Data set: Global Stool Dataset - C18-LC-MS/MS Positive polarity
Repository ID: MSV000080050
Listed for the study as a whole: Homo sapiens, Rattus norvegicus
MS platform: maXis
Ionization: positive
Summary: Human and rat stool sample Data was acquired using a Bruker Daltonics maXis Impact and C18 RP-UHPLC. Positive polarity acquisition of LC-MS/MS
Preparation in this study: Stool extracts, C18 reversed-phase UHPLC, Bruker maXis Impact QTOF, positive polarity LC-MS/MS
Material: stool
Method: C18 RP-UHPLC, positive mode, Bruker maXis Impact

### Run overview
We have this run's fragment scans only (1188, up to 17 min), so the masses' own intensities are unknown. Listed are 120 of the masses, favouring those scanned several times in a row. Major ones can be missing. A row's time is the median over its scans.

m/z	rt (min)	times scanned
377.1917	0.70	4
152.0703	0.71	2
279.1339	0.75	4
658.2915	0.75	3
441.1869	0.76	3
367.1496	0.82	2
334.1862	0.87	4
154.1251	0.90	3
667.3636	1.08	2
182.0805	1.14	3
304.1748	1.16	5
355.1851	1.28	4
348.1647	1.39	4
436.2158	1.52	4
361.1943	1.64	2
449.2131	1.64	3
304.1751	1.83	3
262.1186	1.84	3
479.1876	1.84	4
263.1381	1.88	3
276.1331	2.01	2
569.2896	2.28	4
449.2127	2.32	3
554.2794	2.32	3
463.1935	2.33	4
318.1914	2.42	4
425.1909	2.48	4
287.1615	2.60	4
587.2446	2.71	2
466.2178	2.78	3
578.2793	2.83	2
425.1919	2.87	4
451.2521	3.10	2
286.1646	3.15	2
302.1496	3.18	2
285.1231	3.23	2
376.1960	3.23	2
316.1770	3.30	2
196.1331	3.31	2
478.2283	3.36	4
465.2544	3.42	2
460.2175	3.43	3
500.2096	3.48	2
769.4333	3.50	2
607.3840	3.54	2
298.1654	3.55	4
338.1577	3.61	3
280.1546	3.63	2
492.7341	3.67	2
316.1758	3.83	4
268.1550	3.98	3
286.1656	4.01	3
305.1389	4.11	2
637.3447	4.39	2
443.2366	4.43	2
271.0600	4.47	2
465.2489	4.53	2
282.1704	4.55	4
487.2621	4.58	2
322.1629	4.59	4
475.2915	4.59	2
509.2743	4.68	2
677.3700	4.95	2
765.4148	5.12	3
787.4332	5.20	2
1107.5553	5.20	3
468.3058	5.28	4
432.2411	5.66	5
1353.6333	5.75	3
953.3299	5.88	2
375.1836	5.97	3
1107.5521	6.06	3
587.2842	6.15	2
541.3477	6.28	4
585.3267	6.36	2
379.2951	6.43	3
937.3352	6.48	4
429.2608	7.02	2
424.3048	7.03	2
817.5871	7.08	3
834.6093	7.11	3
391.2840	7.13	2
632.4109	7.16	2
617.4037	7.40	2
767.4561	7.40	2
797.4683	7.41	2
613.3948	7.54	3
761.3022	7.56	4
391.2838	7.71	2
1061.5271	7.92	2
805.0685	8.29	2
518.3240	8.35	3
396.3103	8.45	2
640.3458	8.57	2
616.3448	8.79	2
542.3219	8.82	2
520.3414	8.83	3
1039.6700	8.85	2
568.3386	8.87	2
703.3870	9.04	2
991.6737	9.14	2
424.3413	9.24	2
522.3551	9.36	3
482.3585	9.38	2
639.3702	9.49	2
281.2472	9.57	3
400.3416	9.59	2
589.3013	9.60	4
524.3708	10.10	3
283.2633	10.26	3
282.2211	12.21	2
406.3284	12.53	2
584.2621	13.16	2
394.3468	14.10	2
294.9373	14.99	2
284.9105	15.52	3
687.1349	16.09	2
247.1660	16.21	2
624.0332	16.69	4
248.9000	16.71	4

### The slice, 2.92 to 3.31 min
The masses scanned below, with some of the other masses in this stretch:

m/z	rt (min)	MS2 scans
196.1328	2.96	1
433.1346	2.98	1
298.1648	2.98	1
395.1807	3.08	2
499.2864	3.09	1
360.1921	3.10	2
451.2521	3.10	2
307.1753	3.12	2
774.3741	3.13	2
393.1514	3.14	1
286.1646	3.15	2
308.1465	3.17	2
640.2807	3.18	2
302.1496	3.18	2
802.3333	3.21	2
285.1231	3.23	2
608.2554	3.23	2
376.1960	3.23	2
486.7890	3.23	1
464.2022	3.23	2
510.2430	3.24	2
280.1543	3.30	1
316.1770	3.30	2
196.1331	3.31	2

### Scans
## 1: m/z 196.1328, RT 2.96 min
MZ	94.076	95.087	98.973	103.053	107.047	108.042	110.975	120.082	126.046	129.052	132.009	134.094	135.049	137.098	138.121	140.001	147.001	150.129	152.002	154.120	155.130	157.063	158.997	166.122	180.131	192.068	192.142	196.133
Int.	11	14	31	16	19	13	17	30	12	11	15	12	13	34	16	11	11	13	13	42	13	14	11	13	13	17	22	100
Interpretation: Composition C11H18NO2+; not identified further. Some main peaks are unassigned, so the spectrum may be mixed.

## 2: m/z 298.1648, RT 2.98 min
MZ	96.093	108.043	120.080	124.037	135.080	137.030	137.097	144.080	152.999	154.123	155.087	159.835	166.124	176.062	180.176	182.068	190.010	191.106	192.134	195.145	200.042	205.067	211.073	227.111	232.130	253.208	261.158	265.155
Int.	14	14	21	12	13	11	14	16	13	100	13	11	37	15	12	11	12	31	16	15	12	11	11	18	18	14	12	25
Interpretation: Ion formula probably C15H24NO5+.

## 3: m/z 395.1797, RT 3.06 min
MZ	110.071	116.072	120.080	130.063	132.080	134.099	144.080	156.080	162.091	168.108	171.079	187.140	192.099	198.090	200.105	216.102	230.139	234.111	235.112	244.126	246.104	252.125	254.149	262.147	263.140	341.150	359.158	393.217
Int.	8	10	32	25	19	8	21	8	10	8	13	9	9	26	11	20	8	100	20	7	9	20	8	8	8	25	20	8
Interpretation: C19H27N2O7+; most likely C19H26N2O7 as [M+H]+. No structure assigned. This scan alone may not settle the call.
Assigned peaks:
- 359.158 = C19H23N2O5+ loss of 2 H2O
- 341.150 = C19H21N2O4+ loss of 3 H2O
- 263.140 = C14H19N2O3+
- 252.125 = C16H16N2O+•
- 234.111 = C13H16NO3+
- 230.139 = C11H20NO4+
- 216.102 = C13H14NO2+
- 171.079 = C12H11O+
- 162.091 = C10H12NO+
- 156.080 = C11H10N+
- 144.080 = C10H10N+
- 132.080 = C9H10N+
- 120.080 = C8H10N+

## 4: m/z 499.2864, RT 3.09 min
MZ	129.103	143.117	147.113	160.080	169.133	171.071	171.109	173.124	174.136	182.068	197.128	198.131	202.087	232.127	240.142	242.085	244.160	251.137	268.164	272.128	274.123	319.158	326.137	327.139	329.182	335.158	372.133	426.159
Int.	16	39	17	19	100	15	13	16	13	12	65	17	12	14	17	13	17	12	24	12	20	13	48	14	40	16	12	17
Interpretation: Small ions: 169.133 C9H17N2O+.

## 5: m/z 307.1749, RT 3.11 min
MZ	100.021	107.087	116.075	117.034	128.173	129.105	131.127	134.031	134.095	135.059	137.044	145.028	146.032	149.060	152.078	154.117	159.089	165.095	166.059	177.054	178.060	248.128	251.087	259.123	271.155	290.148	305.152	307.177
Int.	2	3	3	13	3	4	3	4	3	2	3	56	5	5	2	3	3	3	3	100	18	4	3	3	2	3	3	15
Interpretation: C15H22N4O3, [M+H]+: Feruloyl agmatine or an isomer (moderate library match). COc1cc(C=CC(=O)NCCCCN=C(N)N)ccc1O.
Assigned peaks:
- 307.177 = C15H23N4O3+ precursor
- 290.148 = C15H20N3O3+ loss of NH3
- 248.128 = C14H18NO3+ loss of CH5N3
- 177.054 = C10H9O3+
- 149.060 = C9H9O2+
- 145.028 = C9H5O2+
- 117.034 = C8H5O+

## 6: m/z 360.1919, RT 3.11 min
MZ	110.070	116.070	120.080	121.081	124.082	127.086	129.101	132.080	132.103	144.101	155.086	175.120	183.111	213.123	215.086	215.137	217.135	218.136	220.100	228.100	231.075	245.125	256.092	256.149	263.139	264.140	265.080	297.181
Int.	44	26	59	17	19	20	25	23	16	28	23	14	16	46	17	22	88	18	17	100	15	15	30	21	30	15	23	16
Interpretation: Ion formula probably C19H26N3O4+.

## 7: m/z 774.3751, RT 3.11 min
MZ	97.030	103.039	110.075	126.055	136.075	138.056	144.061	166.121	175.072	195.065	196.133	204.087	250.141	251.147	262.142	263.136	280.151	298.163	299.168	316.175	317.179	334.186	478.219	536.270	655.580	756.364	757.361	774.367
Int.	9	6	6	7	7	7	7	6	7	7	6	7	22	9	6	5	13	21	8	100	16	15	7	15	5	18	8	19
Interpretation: Losses from the precursor: H2O to 756.364. Small ions: 126.055 C6H8NO2+, 103.039 C4H7O3+.

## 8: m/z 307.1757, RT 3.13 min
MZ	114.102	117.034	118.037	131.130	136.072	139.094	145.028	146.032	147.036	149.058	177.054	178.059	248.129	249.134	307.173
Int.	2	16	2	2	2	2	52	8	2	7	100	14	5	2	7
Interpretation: [M+H]+ of C15H22N4O3. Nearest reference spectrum Feruloyl agmatine, COc1cc(C=CC(=O)NCCCCN=C(N)N)ccc1O; the fit is partial, so an isomer is as likely.
Assigned peaks:
- 307.173 = C15H23N4O3+ precursor
- 248.129 = C14H18NO3+ loss of CH5N3
- 177.054 = C10H9O3+
- 145.028 = C9H5O2+
- 131.130 = C5H15N4+
- 117.034 = C8H5O+
- 114.102 = C5H12N3+

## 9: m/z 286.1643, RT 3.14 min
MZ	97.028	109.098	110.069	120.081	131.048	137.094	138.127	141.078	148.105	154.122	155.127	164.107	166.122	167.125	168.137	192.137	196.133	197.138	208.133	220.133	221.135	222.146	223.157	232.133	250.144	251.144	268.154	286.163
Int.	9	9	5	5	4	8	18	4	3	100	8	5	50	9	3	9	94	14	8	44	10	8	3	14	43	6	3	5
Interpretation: C14H24NO5+; most likely C14H23NO5 as [M+H]+. No structure assigned.
Chance of each structure:
- 12% O=C1CC2(CCCCC2)CN1C1OC(CO)C(O)C1O as [M+H]+ (in silico)
- 3% CC(C)CC1CC(=O)N(CC2(O)OCC(O)C(O)C2O)C1 as [M+H-H2O]+
- 85% none of these
Assigned peaks:
- 286.163 = C14H24NO5+ precursor
- 250.144 = C14H20NO3+ loss of 2 H2O
- 232.133 = C14H18NO2+ loss of 3 H2O
- 220.133 = C13H18NO2+
- 208.133 = C12H18NO2+ loss of C2H6O3
- 196.133 = C11H18NO2+ loss of C3H6O3
- 192.137 = C12H18NO+ loss of C2H6O4
- 166.122 = C10H16NO+
- 164.107 = C10H14NO+
- 154.122 = C9H16NO+
- 138.127 = C9H16N+
- 120.081 = C8H10N+
- 97.028 = C5H5O2+

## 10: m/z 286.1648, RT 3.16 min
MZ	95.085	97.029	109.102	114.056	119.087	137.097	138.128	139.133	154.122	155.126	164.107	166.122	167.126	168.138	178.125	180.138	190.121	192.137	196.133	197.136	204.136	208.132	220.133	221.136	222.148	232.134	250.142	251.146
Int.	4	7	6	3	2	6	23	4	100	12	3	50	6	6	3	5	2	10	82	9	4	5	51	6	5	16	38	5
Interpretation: C14H24NO5+; most likely C14H23NO5 as [M+H]+. No structure assigned.
Chance of each structure:
- 12% O=C1CC2(CCCCC2)CN1C1OC(CO)C(O)C1O as [M+H]+ (in silico)
- 3% CC(C)CC1CC(=O)N(CC2(O)OCC(O)C(O)C2O)C1 as [M+H-H2O]+
- 85% none of these
Assigned peaks:
- 250.142 = C14H20NO3+ loss of 2 H2O
- 232.134 = C14H18NO2+ loss of 3 H2O
- 222.148 = C13H20NO2+ loss of CH2O2 + H2O
- 220.133 = C13H18NO2+
- 208.132 = C12H18NO2+ loss of C2H6O3
- 196.133 = C11H18NO2+ loss of C3H6O3
- 180.138 = C11H18NO+
- 168.138 = C10H18NO+
- 166.122 = C10H16NO+
- 154.122 = C9H16NO+
- 138.128 = C9H16N+
- 97.029 = C5H5O2+
- 95.085 = C7H11+

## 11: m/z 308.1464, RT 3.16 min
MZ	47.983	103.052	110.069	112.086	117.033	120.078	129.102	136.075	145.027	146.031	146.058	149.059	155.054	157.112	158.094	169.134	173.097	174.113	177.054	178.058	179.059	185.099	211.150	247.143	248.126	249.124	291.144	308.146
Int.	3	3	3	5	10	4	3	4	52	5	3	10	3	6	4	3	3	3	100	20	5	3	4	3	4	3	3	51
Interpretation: Appears at about the same time as scan 9, and together they fit one molecule, C14H23NO5, as [M+H]+ there and [M+Na]+ here. So this ion is probably C14H23NNaO5+.
Assigned peaks:
- 308.146 = C14H23NNaO5+ precursor
- 149.059 = C9H9O2+
- 145.027 = C9H5O2+
- 120.078 = C6H11NNa+
- 117.033 = C8H5O+

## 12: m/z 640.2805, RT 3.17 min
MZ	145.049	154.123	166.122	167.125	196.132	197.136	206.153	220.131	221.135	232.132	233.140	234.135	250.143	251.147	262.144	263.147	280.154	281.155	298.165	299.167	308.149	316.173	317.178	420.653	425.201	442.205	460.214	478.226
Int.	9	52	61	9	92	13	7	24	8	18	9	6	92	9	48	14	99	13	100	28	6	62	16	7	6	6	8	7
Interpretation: C27H46NO16+; most likely C27H45NO16 as [M+H]+. No structure assigned.
Assigned peaks:
- 478.226 = C21H36NO11+
- 442.205 = C21H32NO9+
- 425.201 = C18H33O11+
- 316.173 = C15H26NO6+
- 308.149 = C16H22NO5+
- 298.165 = C15H24NO5+
- 280.154 = C15H22NO4+
- 262.144 = C15H20NO3+
- 250.143 = C14H20NO3+
- 232.132 = C14H18NO2+
- 220.131 = C13H18NO2+
- 206.153 = C13H20NO+
- 196.132 = C11H18NO2+
- 166.122 = C10H16NO+
- 154.123 = C9H16NO+
- 145.049 = C6H9O4+

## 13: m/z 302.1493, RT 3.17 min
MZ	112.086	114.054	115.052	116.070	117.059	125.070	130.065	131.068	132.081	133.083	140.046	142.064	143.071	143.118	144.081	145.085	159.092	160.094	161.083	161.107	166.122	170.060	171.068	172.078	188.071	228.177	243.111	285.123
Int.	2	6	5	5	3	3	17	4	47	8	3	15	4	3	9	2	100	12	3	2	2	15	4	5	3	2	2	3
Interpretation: Composition C16H20N3O3+; not identified further.
Assigned peaks:
- 170.060 = C11H8NO+
- 159.092 = C10H11N2+
- 144.081 = C10H10N+
- 142.064 = C10H8N+
- 132.081 = C9H10N+
- 130.065 = C9H8N+
- 116.070 = C5H10NO2+
- 114.054 = C5H8NO2+

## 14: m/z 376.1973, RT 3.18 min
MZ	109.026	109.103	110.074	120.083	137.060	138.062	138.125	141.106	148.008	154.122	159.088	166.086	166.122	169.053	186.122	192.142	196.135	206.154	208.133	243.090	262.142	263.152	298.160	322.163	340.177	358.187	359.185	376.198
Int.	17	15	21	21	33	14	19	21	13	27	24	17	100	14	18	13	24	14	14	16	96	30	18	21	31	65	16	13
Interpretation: Losses from the precursor: H2O to 358.187, 2 H2O to 340.177, C6H12O6 to 196.135. Small ions: 154.122 C9H16NO+, 137.060 C8H9O2+.

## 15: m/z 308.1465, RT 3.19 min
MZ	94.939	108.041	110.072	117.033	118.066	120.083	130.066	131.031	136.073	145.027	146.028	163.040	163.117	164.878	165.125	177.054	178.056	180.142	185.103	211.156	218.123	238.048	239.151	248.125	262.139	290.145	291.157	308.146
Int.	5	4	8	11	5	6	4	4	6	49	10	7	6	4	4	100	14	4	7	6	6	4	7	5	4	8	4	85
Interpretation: Elutes with scan 9, and together they fit one molecule, C14H23NO5, as [M+H]+ there and [M+Na]+ here. That would make the ion C14H23NNaO5+.
Assigned peaks:
- 308.146 = C14H23NNaO5+ precursor
- 262.139 = C13H21NNaO3+ loss of CH2O2
- 248.125 = C12H19NNaO3+ loss of C2H4O2
- 165.125 = C9H18NaO+
- 145.027 = C9H5O2+
- 136.073 = C6H11NNaO+
- 131.031 = C3H8NaO4+
- 130.066 = C9H8N+
- 118.066 = C8H8N+
- 117.033 = C8H5O+
- 108.041 = C4H7NNaO+

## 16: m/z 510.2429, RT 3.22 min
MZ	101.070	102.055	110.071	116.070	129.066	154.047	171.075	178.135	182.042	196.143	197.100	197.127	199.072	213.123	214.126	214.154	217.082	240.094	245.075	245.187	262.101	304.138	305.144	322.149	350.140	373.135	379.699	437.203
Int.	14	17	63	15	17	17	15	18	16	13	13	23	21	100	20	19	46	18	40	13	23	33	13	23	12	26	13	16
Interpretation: Small ions: 171.075 C7H11N2O3+, 116.070 C5H10NO2+, 102.055 C4H8NO2+, 101.070 C4H9N2O+.

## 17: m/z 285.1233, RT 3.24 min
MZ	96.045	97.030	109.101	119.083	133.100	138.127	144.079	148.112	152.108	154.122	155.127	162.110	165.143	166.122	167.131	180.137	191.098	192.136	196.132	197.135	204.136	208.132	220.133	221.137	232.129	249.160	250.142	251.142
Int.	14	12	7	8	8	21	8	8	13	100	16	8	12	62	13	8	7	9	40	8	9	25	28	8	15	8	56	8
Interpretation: Ion formula probably C16H17N2O3+. This ion alone may not settle the call.

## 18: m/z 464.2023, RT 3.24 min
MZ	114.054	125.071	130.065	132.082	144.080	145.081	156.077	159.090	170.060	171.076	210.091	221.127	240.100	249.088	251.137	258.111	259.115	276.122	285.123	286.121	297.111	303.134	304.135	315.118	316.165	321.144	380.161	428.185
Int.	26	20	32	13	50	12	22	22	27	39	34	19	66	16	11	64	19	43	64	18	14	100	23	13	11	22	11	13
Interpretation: C22H30N3O8+; most likely C22H29N3O8 as [M+H]+. No structure assigned.
Chance of each structure for C22H29N3O8 [M+H]+:
- 8% O=C(CNC(Cc1c[nH]c2ccccc12)C(=O)N1CCCC1C(=O)O)C(O)C(O)C(O)CO (in silico)
- 3% NC(Cc1cn(C2OC(CO)C(O)C(O)C2O)c2ccccc12)C(=O)N1CCCC1C(=O)O (in silico)
- 89% none of these
Assigned peaks:
- 380.161 = C21H22N3O4+
- 321.144 = C16H21N2O5+
- 316.165 = C17H22N3O3+
- 315.118 = C13H19N2O7+
- 303.134 = C16H19N2O4+
- 297.111 = C18H17O4+
- 286.121 = C20H16NO+
- 285.123 = C16H17N2O3+
- 276.122 = C15H18NO4+
- 258.111 = C15H16NO3+
- 251.137 = C13H19N2O3+
- 249.088 = C15H11N3O+•
- 240.100 = C12H16O5+•
- 221.127 = C12H17N2O2+
- 210.091 = C14H12NO+
- 171.076 = C7H11N2O3+
- 170.060 = C11H8NO+
- 159.090 = C10H11N2+
- 156.077 = C6H10N3O2+
- 144.080 = C10H10N+
- 130.065 = C9H8N+
- 125.071 = C6H9N2O+
- 114.054 = C5H8NO2+

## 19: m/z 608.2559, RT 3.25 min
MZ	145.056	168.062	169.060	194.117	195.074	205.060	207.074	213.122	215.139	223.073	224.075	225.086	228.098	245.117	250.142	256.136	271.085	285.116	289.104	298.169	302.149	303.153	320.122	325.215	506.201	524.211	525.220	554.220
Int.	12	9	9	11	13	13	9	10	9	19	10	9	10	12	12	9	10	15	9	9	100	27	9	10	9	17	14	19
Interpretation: Ion formula probably C27H38N5O11+. This ion alone may not settle the call.
Assigned peaks:
- 325.215 = C22H29O2+
- 320.122 = C15H18N3O5+
- 302.149 = C16H20N3O3+
- 271.085 = C18H11N2O+
- 245.117 = C15H17O3+
- 228.098 = C9H14N3O4+
- 225.086 = C10H13N2O4+
- 223.073 = C13H9N3O+•
- 215.139 = C10H19N2O3+
- 213.122 = C10H17N2O3+
- 205.060 = C10H9N2O3+
- 194.117 = C11H16NO2+
- 169.060 = C7H9N2O3+

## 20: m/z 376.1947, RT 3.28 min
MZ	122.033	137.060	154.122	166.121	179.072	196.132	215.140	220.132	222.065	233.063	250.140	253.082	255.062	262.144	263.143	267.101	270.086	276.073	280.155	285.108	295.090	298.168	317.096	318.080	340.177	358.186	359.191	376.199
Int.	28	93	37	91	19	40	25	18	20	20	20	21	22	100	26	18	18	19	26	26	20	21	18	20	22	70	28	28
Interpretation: Losses from the precursor: C6H12O6 to 196.132. Small ions: 137.060 C8H9O2+.

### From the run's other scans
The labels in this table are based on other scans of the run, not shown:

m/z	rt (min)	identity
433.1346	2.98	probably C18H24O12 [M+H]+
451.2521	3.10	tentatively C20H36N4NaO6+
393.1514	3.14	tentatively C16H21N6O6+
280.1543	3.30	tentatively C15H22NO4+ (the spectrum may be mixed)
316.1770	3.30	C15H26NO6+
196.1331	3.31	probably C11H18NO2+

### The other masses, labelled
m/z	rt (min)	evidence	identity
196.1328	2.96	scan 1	probably C11H18NO2+ (the spectrum may be mixed)
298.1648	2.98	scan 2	tentatively C15H24NO5+
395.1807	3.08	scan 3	probably C19H26N2O7 [M+H]+
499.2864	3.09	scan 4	unassigned
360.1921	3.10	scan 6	tentatively C19H26N3O4+
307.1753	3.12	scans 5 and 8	tentatively Feruloyl agmatine or an isomer, C15H22N4O3 [M+H]+
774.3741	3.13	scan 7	unassigned
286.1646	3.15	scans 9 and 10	probably C14H23NO5 [M+H]+
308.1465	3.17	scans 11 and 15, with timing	probably [M+Na]+ of the molecule that gives 286.1646 (C14H23NO5)
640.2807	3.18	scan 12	probably C27H45NO16 [M+H]+
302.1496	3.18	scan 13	C16H20N3O3+
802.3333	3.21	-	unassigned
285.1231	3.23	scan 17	tentatively C16H17N2O3+
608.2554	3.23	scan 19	tentatively C27H38N5O11+
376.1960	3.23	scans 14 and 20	unassigned
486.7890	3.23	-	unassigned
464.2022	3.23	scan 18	probably C22H29N3O8 [M+H]+
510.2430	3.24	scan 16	unassigned

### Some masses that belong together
- At 3.15 min, 2 masses probably come from one molecule, C14H23NO5: 286.1646 [M+H]+ and 308.1465 [M+Na]+.